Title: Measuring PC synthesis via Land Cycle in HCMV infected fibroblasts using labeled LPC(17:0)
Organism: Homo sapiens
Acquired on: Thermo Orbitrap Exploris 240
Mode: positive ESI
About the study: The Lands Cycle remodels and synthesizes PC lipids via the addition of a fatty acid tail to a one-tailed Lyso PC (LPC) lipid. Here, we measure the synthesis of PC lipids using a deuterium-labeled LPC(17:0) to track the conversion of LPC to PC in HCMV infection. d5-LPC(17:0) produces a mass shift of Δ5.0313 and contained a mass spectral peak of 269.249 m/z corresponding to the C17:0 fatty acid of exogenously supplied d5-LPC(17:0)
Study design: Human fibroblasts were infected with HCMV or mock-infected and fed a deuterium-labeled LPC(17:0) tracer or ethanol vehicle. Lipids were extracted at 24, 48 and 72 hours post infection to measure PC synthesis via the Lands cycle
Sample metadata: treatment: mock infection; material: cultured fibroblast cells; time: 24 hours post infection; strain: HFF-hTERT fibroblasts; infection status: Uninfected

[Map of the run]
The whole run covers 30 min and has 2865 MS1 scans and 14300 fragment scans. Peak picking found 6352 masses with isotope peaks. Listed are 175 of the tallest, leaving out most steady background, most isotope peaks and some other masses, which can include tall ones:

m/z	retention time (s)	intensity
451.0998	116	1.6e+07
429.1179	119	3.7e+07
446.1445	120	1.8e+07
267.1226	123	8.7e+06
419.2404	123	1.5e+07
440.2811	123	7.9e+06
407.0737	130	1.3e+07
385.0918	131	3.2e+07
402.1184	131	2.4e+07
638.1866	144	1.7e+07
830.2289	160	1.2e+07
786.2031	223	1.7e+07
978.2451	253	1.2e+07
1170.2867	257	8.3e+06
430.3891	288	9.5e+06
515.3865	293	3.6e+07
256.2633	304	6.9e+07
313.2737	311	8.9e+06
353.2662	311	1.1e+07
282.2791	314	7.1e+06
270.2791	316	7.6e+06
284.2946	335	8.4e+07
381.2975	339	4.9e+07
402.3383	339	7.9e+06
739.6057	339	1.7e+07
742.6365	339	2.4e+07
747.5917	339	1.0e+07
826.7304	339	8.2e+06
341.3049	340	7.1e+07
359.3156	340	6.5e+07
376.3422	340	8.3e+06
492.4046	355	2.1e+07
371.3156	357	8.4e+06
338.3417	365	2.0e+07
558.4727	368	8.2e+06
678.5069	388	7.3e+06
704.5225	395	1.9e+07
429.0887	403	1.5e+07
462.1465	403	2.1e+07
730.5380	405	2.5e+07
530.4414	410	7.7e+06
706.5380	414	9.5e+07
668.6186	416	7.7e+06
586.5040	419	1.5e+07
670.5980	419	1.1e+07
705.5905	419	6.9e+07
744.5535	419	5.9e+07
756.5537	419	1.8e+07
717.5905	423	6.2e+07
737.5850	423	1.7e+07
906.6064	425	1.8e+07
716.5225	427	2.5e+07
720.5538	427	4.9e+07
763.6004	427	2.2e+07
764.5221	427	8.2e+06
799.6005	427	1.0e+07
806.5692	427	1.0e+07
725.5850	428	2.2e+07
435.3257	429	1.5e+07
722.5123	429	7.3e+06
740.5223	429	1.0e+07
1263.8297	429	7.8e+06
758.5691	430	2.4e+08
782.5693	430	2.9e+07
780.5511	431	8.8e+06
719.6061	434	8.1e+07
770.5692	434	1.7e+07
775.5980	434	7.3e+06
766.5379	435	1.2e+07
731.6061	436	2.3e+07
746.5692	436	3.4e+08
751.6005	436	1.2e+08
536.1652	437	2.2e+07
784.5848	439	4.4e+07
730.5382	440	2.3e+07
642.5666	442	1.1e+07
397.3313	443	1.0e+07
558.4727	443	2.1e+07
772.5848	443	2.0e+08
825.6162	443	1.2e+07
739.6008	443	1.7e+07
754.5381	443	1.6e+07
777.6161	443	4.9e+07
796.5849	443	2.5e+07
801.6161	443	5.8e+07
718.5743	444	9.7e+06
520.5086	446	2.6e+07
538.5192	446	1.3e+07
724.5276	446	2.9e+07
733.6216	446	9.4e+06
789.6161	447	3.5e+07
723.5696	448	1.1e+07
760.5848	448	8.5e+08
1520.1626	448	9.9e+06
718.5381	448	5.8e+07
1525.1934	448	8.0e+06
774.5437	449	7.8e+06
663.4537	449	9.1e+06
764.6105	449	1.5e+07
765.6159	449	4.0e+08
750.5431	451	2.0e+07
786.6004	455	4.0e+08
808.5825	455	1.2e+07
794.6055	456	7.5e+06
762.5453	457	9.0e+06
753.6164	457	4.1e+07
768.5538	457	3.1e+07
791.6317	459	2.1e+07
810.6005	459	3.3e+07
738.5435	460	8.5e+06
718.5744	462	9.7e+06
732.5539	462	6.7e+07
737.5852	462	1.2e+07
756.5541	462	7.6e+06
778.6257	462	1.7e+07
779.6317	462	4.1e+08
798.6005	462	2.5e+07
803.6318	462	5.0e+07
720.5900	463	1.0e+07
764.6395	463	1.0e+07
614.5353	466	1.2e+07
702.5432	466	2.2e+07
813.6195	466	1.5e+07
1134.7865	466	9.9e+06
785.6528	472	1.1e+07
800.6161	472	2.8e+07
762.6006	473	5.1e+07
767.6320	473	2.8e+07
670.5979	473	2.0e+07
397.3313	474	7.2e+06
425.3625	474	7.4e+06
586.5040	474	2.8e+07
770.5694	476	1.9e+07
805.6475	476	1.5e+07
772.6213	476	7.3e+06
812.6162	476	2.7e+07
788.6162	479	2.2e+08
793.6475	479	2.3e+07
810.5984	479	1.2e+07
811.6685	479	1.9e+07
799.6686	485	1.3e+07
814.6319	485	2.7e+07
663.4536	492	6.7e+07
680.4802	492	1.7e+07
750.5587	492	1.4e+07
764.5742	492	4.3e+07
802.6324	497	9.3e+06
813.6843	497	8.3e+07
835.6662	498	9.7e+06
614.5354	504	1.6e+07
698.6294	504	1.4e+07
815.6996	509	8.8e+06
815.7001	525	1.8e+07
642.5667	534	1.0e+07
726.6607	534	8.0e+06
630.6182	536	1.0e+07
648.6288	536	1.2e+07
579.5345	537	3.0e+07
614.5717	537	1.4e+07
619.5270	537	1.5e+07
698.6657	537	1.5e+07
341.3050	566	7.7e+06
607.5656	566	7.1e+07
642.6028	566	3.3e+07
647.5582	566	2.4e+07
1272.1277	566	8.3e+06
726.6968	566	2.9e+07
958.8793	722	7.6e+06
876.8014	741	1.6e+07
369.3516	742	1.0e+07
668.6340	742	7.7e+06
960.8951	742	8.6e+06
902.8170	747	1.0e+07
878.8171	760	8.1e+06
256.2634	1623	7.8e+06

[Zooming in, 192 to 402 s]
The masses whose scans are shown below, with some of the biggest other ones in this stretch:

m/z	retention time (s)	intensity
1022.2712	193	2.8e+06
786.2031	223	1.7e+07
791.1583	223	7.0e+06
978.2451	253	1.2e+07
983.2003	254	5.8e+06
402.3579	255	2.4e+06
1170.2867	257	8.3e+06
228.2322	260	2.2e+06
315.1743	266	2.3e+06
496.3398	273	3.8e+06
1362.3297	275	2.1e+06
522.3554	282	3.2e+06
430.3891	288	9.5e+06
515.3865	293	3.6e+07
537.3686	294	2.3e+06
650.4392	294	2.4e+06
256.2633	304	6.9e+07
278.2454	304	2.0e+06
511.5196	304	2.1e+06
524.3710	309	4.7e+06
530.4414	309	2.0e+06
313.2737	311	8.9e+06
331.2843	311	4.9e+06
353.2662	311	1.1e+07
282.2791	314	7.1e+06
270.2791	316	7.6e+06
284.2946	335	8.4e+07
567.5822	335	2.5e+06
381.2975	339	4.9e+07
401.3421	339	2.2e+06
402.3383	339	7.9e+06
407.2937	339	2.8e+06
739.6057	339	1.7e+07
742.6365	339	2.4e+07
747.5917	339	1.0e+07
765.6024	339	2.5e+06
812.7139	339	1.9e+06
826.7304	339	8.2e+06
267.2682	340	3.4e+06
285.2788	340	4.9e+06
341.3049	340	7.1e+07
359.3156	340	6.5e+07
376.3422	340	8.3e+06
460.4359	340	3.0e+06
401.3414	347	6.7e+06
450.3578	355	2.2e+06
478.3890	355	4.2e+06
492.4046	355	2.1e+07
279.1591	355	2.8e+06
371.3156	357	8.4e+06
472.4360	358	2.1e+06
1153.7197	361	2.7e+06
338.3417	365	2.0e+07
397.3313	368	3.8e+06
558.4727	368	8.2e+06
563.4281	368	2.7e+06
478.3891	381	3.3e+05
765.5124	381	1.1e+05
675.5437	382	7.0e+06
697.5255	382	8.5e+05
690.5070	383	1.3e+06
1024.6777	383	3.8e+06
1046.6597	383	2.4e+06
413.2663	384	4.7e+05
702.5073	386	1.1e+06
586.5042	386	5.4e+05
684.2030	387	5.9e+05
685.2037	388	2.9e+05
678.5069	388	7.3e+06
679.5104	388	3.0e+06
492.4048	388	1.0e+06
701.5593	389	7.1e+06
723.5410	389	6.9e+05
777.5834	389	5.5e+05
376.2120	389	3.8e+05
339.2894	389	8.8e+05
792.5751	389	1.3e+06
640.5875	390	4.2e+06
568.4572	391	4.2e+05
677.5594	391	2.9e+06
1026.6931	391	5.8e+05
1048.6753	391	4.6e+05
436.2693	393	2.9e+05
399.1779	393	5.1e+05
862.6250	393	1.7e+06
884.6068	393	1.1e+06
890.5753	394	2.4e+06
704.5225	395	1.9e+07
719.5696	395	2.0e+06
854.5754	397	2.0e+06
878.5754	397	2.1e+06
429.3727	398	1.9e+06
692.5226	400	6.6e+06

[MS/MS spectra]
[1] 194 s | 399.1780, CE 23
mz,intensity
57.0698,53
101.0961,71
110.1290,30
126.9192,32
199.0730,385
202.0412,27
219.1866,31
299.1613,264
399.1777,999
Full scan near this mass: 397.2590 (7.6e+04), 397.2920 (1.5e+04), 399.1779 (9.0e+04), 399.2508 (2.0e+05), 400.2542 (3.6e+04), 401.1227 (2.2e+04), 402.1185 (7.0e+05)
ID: Tentative composition C21H28NaO6+. A better scan would help confirm this. Estimated probability 0.83. The spectrum may be mixed.

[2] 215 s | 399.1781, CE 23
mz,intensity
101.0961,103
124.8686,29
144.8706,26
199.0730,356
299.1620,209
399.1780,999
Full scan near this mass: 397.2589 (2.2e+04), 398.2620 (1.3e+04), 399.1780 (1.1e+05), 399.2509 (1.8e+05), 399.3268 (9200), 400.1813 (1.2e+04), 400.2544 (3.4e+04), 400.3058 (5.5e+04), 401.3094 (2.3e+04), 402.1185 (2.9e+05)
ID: Tentative composition C21H28NaO6+. A better scan would help confirm this. Estimated probability 0.70. The spectrum may be mixed.

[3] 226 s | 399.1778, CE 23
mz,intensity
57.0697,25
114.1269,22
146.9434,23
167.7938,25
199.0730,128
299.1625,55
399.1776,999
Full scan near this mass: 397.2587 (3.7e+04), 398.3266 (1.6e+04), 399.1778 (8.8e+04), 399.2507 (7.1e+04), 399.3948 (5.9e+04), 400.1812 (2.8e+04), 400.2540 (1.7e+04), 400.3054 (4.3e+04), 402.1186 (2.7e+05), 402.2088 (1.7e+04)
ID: Fragment formulas: 299.1625 C17H24NaO3+, 199.0730 C11H12NaO2+, 57.0697 C4H9+. Tentative composition C21H28NaO6+. Estimated probability 0.71. The spectrum may be mixed.

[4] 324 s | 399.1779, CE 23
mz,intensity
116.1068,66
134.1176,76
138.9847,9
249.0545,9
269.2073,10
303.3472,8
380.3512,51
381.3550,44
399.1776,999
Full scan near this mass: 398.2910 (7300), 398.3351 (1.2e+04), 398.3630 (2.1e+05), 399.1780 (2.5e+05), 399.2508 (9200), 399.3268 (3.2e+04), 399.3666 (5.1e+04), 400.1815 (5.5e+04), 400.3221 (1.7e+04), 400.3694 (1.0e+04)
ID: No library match. Formula: undetermined.

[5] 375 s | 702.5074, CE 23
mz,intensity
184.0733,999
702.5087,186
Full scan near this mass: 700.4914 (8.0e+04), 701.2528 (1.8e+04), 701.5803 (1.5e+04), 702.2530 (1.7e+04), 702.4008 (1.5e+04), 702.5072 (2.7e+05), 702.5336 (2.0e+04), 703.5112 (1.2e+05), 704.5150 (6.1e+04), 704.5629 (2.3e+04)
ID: [M+H]+ of PC 30:2, C38H72NO8P (rule-based lipid annotation).

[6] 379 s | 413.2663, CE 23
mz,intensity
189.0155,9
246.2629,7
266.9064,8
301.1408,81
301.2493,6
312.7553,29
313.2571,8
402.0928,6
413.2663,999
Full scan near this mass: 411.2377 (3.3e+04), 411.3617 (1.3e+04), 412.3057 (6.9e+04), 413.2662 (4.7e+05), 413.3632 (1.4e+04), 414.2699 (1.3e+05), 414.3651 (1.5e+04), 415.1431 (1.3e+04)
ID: The ion is C19H42O7P+. Possibly formed in the source. Estimated probability 0.95.

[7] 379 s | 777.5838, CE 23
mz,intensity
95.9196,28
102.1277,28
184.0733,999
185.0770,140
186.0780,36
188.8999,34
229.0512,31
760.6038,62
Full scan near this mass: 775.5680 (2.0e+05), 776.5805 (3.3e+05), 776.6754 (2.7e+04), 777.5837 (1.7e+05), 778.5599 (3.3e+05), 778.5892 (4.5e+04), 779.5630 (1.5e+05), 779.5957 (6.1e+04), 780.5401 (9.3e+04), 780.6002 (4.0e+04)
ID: A weak lead: PC 34:1;O, C42H82NO9P, [M+H]+. The selected precursor is its M+1 isotope peak. Estimated probability 0.69.

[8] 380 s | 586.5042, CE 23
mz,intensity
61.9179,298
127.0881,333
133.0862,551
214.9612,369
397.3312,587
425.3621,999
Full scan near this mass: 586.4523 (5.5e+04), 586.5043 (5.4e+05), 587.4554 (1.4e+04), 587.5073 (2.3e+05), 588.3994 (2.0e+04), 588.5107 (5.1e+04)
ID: C34H68NO6+; most likely C34H64O6 as [M+NH4]+. No structure assigned. Estimated probability 0.75. Class: Glycerolipids.

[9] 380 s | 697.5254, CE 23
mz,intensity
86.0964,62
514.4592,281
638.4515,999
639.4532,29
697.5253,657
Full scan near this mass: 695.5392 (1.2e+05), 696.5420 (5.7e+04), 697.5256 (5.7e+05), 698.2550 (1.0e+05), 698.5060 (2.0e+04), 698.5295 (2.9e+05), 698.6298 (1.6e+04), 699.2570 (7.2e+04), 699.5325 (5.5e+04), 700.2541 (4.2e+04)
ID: Lipid SM 32:1;O2 (C37H75N2O6P, [M+Na]+); chains and positions are not fixed. Estimated probability 0.93.

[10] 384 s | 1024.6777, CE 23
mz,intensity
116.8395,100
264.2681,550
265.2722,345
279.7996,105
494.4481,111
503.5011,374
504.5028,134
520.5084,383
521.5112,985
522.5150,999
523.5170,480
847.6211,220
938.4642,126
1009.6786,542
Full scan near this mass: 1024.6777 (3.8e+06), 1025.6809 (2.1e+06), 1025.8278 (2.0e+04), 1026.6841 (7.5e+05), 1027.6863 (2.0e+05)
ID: The ion is C52H98NO18+. Much of the strong signal is not assigned to this ion.

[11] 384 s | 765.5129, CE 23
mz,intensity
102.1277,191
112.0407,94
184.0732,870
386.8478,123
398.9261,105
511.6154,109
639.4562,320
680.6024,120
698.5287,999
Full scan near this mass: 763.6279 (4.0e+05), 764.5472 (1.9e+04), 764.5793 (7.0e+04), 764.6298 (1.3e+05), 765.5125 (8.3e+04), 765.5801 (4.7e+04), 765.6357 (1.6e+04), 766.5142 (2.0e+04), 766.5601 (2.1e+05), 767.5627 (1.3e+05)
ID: Tentative composition C40H75N2NaO8P+. This ion alone may not settle the call.

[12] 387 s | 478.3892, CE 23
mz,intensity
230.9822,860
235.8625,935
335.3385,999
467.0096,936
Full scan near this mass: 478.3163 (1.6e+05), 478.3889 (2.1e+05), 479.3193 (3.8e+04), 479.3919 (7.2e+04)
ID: Tentative composition C29H52NO4+. A better scan would help confirm this. Much of the strong signal is not assigned to this ion.

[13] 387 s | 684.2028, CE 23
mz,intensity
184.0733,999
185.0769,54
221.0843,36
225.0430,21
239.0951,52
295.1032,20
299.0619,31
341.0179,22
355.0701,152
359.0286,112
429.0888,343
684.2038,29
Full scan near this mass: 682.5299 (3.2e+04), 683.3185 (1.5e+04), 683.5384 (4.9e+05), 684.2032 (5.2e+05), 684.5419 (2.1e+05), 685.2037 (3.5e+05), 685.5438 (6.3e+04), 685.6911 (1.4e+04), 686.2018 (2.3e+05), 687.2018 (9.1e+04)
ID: Likely siloxane background ion. Estimated probability 0.95. The spectrum may be mixed.

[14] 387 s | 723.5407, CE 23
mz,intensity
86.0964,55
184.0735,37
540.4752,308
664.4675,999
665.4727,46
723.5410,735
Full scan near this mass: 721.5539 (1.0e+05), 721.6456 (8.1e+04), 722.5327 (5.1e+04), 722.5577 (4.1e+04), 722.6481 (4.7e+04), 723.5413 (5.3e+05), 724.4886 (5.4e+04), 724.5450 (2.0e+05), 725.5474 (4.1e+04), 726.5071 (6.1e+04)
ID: A weak lead: SM 34:2;O2, C39H77N2O6P, [M+Na]+. Estimated probability 0.55.

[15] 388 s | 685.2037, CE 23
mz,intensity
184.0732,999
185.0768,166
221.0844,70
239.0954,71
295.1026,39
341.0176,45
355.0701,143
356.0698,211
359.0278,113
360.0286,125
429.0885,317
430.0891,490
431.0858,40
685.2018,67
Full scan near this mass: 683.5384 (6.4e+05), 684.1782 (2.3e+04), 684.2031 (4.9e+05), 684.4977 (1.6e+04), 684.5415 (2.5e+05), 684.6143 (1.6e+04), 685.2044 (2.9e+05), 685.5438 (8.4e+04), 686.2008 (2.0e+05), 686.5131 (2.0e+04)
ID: Likely siloxane background ion. A better scan would help confirm this. Estimated probability 0.93. The spectrum may be mixed.

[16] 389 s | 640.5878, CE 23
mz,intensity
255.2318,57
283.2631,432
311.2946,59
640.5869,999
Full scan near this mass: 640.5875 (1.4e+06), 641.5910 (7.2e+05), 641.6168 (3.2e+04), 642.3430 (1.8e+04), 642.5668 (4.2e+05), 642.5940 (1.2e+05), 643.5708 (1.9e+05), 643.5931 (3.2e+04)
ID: Tentative composition C39H78NO5+.

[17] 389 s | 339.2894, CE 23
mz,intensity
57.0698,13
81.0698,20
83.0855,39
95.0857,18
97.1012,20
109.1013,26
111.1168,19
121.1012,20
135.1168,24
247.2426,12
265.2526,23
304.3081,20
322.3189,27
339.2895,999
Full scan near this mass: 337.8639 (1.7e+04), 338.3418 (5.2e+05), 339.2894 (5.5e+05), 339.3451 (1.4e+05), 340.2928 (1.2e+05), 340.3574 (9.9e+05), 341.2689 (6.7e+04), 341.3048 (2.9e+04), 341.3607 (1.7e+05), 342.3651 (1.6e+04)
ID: A weak lead: MG 18:1, C21H40O4, [M+H-H2O]+. Estimated probability 0.65.

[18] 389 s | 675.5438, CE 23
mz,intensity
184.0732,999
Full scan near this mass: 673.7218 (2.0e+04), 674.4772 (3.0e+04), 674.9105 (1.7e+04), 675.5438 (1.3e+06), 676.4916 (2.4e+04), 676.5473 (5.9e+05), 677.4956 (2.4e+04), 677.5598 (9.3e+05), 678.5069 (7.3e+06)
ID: Comes out with scan 9, and the two masses fit one molecule, C37H75N2O6P, as [M+Na]+ there and [M+H]+ here. The ion is then C37H76N2O6P+.

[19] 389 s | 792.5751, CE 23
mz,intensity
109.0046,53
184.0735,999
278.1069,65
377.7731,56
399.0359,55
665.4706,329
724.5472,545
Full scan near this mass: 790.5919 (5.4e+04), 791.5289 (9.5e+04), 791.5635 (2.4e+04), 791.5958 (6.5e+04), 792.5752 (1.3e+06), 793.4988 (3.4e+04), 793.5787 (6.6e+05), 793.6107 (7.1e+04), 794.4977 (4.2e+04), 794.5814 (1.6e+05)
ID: Fragment formulas: 724.5472 C38H79NO9P+, 184.0735 C5H15NO4P+, 109.0046 C2H6O3P+. Tentative composition C42H83NO10P+. Estimated probability 0.72.

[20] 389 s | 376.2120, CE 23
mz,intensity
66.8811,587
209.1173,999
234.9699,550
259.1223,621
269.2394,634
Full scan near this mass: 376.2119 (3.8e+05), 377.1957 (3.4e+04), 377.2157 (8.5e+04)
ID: Tentative composition C21H30NO5+. This ion alone may not settle the call.

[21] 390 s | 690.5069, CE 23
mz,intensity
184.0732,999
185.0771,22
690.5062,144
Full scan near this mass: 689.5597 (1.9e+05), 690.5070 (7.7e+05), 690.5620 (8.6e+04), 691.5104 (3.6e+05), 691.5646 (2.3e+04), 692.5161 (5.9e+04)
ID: C37H73NO8P+; most likely C37H72NO8P as [M+H]+. No structure assigned. Estimated probability 0.86. Class: Glycerophospholipids.

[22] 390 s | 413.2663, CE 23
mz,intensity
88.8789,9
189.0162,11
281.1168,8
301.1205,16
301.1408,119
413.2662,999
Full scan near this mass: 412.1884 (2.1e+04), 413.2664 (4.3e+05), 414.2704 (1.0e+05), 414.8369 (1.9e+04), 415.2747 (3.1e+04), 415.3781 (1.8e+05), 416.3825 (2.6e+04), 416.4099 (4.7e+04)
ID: Tentatively Dioctyl Phthalate, CCCCCCCCOC(=O)c1ccccc1C(=O)OCCCCCCCC or a related isomer (C24H38O4, [M+Na]+). Estimated probability 0.63.
Ranked candidates for C24H38O4 [M+Na]+: Dioctyl Phthalate, CCCCCCCCOC(=O)c1ccccc1C(=O)OCCCCCCCC (46%); Diisooctyl phthalate, CC(C)CCCCCOC(=O)c1ccccc1C(=O)OCCCCCC(C)C (25%); not listed (29%)

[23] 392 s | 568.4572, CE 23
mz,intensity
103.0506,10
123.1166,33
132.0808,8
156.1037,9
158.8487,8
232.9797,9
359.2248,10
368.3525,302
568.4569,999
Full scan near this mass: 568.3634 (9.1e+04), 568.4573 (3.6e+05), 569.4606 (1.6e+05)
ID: Tentative composition C33H62NO6+. Estimated probability 0.83.

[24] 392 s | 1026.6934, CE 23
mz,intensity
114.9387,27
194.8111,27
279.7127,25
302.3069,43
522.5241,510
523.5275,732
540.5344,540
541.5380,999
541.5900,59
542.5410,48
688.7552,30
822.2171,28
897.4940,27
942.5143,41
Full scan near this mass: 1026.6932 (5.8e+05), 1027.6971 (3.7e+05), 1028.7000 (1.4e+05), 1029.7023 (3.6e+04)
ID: Tentative composition C52H100NO18+. Much of the strong signal is not assigned to this ion.

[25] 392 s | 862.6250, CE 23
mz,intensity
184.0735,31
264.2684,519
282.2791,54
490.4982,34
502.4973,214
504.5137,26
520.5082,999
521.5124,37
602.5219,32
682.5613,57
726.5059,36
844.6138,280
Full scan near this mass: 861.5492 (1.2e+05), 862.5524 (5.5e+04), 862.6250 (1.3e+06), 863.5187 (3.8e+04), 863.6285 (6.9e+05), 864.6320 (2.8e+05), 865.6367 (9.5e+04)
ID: [M+H]+ of Hex2Cer 18:1;O2/16:0, C46H87NO13; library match, given at the level the spectrum supports. Double-bond positions are not determined.

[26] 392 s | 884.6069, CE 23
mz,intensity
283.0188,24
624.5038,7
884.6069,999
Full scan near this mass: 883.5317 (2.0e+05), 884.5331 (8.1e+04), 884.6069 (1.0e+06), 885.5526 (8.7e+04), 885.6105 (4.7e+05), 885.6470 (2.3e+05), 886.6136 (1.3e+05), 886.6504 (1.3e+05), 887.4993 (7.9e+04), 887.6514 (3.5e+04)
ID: Comes out with scan 25, and the two masses fit one molecule, C46H87NO13, as [M+H]+ there and [M+Na]+ here. The ion is then C46H87NNaO13+.

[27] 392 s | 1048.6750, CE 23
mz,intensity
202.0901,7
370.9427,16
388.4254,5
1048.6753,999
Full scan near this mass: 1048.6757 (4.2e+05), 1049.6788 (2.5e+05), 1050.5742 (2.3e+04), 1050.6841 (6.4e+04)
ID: Tentative composition C52H99NNaO18+. This ion alone may not settle the call.

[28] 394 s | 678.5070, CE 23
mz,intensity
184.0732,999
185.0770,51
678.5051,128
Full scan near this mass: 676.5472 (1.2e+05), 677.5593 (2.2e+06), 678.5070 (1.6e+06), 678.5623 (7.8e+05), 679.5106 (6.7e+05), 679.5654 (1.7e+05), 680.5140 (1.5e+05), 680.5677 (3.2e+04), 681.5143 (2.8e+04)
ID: Probably PC 28:0, C36H72NO8P, as [M+H]+. Estimated probability 0.72.

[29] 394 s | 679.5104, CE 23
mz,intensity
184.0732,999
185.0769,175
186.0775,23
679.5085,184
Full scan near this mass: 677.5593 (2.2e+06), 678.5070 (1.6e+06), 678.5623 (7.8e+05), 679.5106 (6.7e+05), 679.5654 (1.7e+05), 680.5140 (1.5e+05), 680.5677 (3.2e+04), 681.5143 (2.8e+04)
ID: A weak lead: PC 28:0, C36H72NO8P, [M+H]+. The selected precursor is its M+1 isotope peak. Estimated probability 0.67.

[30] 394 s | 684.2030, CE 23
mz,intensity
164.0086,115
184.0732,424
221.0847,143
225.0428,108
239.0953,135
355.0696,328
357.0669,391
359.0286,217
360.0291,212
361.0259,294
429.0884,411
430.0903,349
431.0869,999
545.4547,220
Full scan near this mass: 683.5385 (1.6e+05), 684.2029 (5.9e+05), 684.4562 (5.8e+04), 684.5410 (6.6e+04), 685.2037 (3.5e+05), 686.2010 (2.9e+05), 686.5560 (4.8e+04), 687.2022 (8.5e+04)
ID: Likely siloxane background ion. A better scan would help confirm this. Estimated probability 0.93.

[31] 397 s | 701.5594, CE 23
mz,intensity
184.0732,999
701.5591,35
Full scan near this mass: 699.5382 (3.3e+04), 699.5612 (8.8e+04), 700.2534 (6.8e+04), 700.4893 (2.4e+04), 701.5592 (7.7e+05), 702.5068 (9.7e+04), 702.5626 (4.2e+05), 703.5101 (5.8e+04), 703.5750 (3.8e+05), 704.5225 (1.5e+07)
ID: Comes out with scan 14, and the two masses fit one molecule, C39H77N2O6P, as [M+Na]+ there and [M+H]+ here. Lipid SM 34:2;O2 (C39H77N2O6P, [M+H]+); chains and positions are not fixed. Estimated probability 0.92.

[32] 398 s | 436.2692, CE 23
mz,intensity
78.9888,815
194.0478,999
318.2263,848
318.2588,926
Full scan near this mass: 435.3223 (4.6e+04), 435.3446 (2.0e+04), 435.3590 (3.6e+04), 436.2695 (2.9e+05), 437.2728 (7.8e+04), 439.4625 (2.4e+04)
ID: Tentative composition C24H38NO6+. Much of the strong signal is not assigned to this ion.

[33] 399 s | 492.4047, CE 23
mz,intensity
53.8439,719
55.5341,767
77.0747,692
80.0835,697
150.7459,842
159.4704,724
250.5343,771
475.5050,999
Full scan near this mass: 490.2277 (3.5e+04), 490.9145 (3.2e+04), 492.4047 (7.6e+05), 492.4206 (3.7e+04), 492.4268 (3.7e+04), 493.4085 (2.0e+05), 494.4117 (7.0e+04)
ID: Tentative composition C30H54NO4+. A better scan would help confirm this. Much of the strong signal is not assigned to this ion.

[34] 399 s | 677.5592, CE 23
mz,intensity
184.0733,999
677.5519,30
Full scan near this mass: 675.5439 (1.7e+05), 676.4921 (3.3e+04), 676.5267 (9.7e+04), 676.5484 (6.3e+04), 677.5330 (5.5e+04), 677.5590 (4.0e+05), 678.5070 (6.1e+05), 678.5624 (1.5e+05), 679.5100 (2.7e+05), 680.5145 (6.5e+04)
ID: Probably SM 32:0;O2, C37H77N2O6P, as [M+H]+. Estimated probability 0.88.

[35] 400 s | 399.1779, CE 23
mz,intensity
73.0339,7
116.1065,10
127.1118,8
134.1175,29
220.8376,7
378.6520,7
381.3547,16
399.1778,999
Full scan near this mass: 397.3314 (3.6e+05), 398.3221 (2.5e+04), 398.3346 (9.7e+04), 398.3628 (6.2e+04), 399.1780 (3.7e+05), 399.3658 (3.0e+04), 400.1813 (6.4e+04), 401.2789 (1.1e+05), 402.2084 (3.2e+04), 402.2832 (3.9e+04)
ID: Tentative composition C21H28NaO6+. This ion alone may not settle the call.

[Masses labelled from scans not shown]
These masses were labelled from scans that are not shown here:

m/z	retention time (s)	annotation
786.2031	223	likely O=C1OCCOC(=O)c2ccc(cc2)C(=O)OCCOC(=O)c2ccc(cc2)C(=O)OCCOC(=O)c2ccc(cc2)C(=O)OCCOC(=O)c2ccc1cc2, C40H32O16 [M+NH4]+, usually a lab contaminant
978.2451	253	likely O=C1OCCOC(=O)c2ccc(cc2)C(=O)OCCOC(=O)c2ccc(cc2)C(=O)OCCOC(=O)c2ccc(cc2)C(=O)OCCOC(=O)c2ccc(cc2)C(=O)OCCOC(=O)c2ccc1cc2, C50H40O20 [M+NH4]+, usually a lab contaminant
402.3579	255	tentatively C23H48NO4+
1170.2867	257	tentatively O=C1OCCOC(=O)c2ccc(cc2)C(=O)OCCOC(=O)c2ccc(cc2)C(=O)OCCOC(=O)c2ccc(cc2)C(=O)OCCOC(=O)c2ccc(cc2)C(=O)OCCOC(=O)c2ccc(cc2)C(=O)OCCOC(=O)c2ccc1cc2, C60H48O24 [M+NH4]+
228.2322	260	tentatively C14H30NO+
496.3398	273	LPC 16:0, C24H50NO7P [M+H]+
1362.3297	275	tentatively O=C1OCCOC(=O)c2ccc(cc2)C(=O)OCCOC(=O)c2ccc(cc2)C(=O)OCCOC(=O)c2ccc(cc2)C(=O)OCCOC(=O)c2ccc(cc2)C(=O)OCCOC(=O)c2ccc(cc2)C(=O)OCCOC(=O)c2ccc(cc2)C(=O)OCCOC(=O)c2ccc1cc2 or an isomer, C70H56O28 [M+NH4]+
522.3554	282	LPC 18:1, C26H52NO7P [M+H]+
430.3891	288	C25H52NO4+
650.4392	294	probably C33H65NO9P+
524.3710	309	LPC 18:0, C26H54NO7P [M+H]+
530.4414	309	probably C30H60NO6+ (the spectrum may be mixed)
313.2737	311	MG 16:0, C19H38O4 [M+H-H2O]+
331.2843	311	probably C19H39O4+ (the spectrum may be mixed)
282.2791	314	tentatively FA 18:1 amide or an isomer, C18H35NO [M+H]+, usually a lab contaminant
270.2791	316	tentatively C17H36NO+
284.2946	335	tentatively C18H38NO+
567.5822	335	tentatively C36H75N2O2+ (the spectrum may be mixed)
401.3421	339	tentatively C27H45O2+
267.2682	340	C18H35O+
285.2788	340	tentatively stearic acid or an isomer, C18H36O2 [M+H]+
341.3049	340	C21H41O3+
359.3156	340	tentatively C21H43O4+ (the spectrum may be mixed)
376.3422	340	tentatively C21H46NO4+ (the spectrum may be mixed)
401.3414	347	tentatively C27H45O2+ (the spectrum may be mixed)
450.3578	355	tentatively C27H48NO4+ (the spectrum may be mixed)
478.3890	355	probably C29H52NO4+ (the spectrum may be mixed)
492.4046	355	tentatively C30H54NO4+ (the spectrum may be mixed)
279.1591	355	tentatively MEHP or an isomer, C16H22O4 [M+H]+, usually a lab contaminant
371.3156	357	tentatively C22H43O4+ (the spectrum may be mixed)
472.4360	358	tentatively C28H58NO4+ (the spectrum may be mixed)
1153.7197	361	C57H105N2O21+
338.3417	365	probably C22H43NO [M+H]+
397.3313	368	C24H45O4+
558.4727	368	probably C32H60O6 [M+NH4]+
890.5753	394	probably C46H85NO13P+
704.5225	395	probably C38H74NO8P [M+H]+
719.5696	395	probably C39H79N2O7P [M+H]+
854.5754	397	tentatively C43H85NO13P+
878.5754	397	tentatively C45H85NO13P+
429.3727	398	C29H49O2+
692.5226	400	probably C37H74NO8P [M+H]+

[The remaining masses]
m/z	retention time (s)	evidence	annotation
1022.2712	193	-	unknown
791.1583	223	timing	probably [M+Na]+ of the molecule that gives 786.2031 (C40H32O16), usually a lab contaminant
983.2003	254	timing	probably [M+Na]+ of the molecule that gives 978.2451 (C50H40O20), usually a lab contaminant
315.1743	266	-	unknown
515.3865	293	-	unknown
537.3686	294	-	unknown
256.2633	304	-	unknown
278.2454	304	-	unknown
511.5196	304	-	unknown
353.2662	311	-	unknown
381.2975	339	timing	probably [M+Na]+ of the molecule that gives 359.3156 (tentatively C21H42O4)
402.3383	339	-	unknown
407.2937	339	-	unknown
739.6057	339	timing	probably [2M+Na]+ of the molecule that gives 359.3156 (tentatively C21H42O4)
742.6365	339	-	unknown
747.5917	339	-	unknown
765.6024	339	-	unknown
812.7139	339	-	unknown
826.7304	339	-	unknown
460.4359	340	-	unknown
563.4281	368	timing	probably [M+Na]+ of the molecule that gives 558.4727 (C32H60O6)
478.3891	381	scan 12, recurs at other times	tentatively C29H52NO4+ (the spectrum may be mixed) (perhaps background, or a peak's tail)
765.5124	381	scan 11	tentatively C40H75N2NaO8P+
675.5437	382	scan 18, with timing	probably [M+H]+ of the molecule that gives 697.5255 (SM 32:1;O2)
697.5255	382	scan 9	SM 32:1;O2, C37H75N2O6P [M+Na]+
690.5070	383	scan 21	probably C37H72NO8P [M+H]+
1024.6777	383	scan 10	probably C52H98NO18+ (the spectrum may be mixed)
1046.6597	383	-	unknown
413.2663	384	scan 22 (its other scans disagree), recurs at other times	tentatively Dioctyl Phthalate or an isomer, C24H38O4 [M+Na]+, usually a lab contaminant (perhaps background, or a peak's tail)
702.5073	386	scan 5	PC 30:2, C38H72NO8P [M+H]+
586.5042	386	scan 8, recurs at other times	probably C34H64O6 [M+NH4]+ (perhaps background, or a peak's tail)
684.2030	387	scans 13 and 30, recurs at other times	probably a siloxane background ion (perhaps background, or a peak's tail)
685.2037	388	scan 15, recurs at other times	probably a siloxane background ion (perhaps background, or a peak's tail)
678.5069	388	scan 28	likely PC 28:0, C36H72NO8P [M+H]+
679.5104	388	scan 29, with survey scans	probably an isotope peak of 678.5069
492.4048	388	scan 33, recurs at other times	tentatively C30H54NO4+ (the spectrum may be mixed) (perhaps background, or a peak's tail)
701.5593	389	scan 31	SM 34:2;O2, C39H77N2O6P [M+H]+
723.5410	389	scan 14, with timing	probably [M+Na]+ of the molecule that gives 701.5593 (SM 34:2;O2)
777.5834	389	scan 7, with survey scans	probably an isotope peak of 776.5801
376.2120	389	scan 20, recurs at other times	tentatively C21H30NO5+ (perhaps background, or a peak's tail)
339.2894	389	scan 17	tentatively MG 18:1, C21H40O4 [M+H-H2O]+
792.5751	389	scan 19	tentatively C42H83NO10P+
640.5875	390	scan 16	tentatively C39H78NO5+
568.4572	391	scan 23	tentatively C33H62NO6+
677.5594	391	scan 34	likely SM 32:0;O2, C37H77N2O6P [M+H]+
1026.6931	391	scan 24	tentatively C52H100NO18+ (the spectrum may be mixed)
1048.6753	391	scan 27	tentatively C52H99NNaO18+
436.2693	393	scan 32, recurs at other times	tentatively C24H38NO6+ (the spectrum may be mixed) (perhaps background, or a peak's tail)
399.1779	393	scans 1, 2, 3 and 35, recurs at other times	tentatively C21H28NaO6+ (the spectrum may be mixed) (perhaps background, or a peak's tail)
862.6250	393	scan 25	putatively Hex2Cer 18:1;O2/16:0, C46H87NO13 [M+H]+
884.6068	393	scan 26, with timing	probably [M+Na]+ of the molecule that gives 862.6250 (putatively Hex2Cer 18:1;O2/16:0)

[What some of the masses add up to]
- At 223 s, 2 masses probably come from one molecule, likely O=C1OCCOC(=O)c2ccc(cc2)C(=O)OCCOC(=O)c2ccc(cc2)C(=O)OCCOC(=O)c2ccc(cc2)C(=O)OCCOC(=O)c2ccc1cc2 (C40H32O16), usually a lab contaminant: 786.2031 [M+NH4]+ and 791.1583 [M+Na]+.
- At 253 s, 2 masses probably come from one molecule, likely O=C1OCCOC(=O)c2ccc(cc2)C(=O)OCCOC(=O)c2ccc(cc2)C(=O)OCCOC(=O)c2ccc(cc2)C(=O)OCCOC(=O)c2ccc(cc2)C(=O)OCCOC(=O)c2ccc1cc2 (C50H40O20), usually a lab contaminant: 978.2451 [M+NH4]+ and 983.2003 [M+Na]+.
- At 340 s, 3 masses probably come from one molecule, C21H42O4: 359.3156 [M+H]+, 381.2975 [M+Na]+ and 739.6057 [2M+Na]+.
- At 368 s, 2 masses probably come from one molecule, C32H60O6: 558.4727 [M+NH4]+ and 563.4281 [M+Na]+.
- At 382 s, 2 masses probably come from one molecule, SM 32:1;O2 (C37H75N2O6P): 697.5255 [M+Na]+ and 675.5437 [M+H]+.
- At 389 s, 2 masses probably come from one molecule, SM 34:2;O2 (C39H77N2O6P): 701.5593 [M+H]+ and 723.5410 [M+Na]+.
- At 393 s, 2 masses probably come from one molecule, putatively Hex2Cer 18:1;O2/16:0 (C46H87NO13): 862.6250 [M+H]+ and 884.6068 [M+Na]+.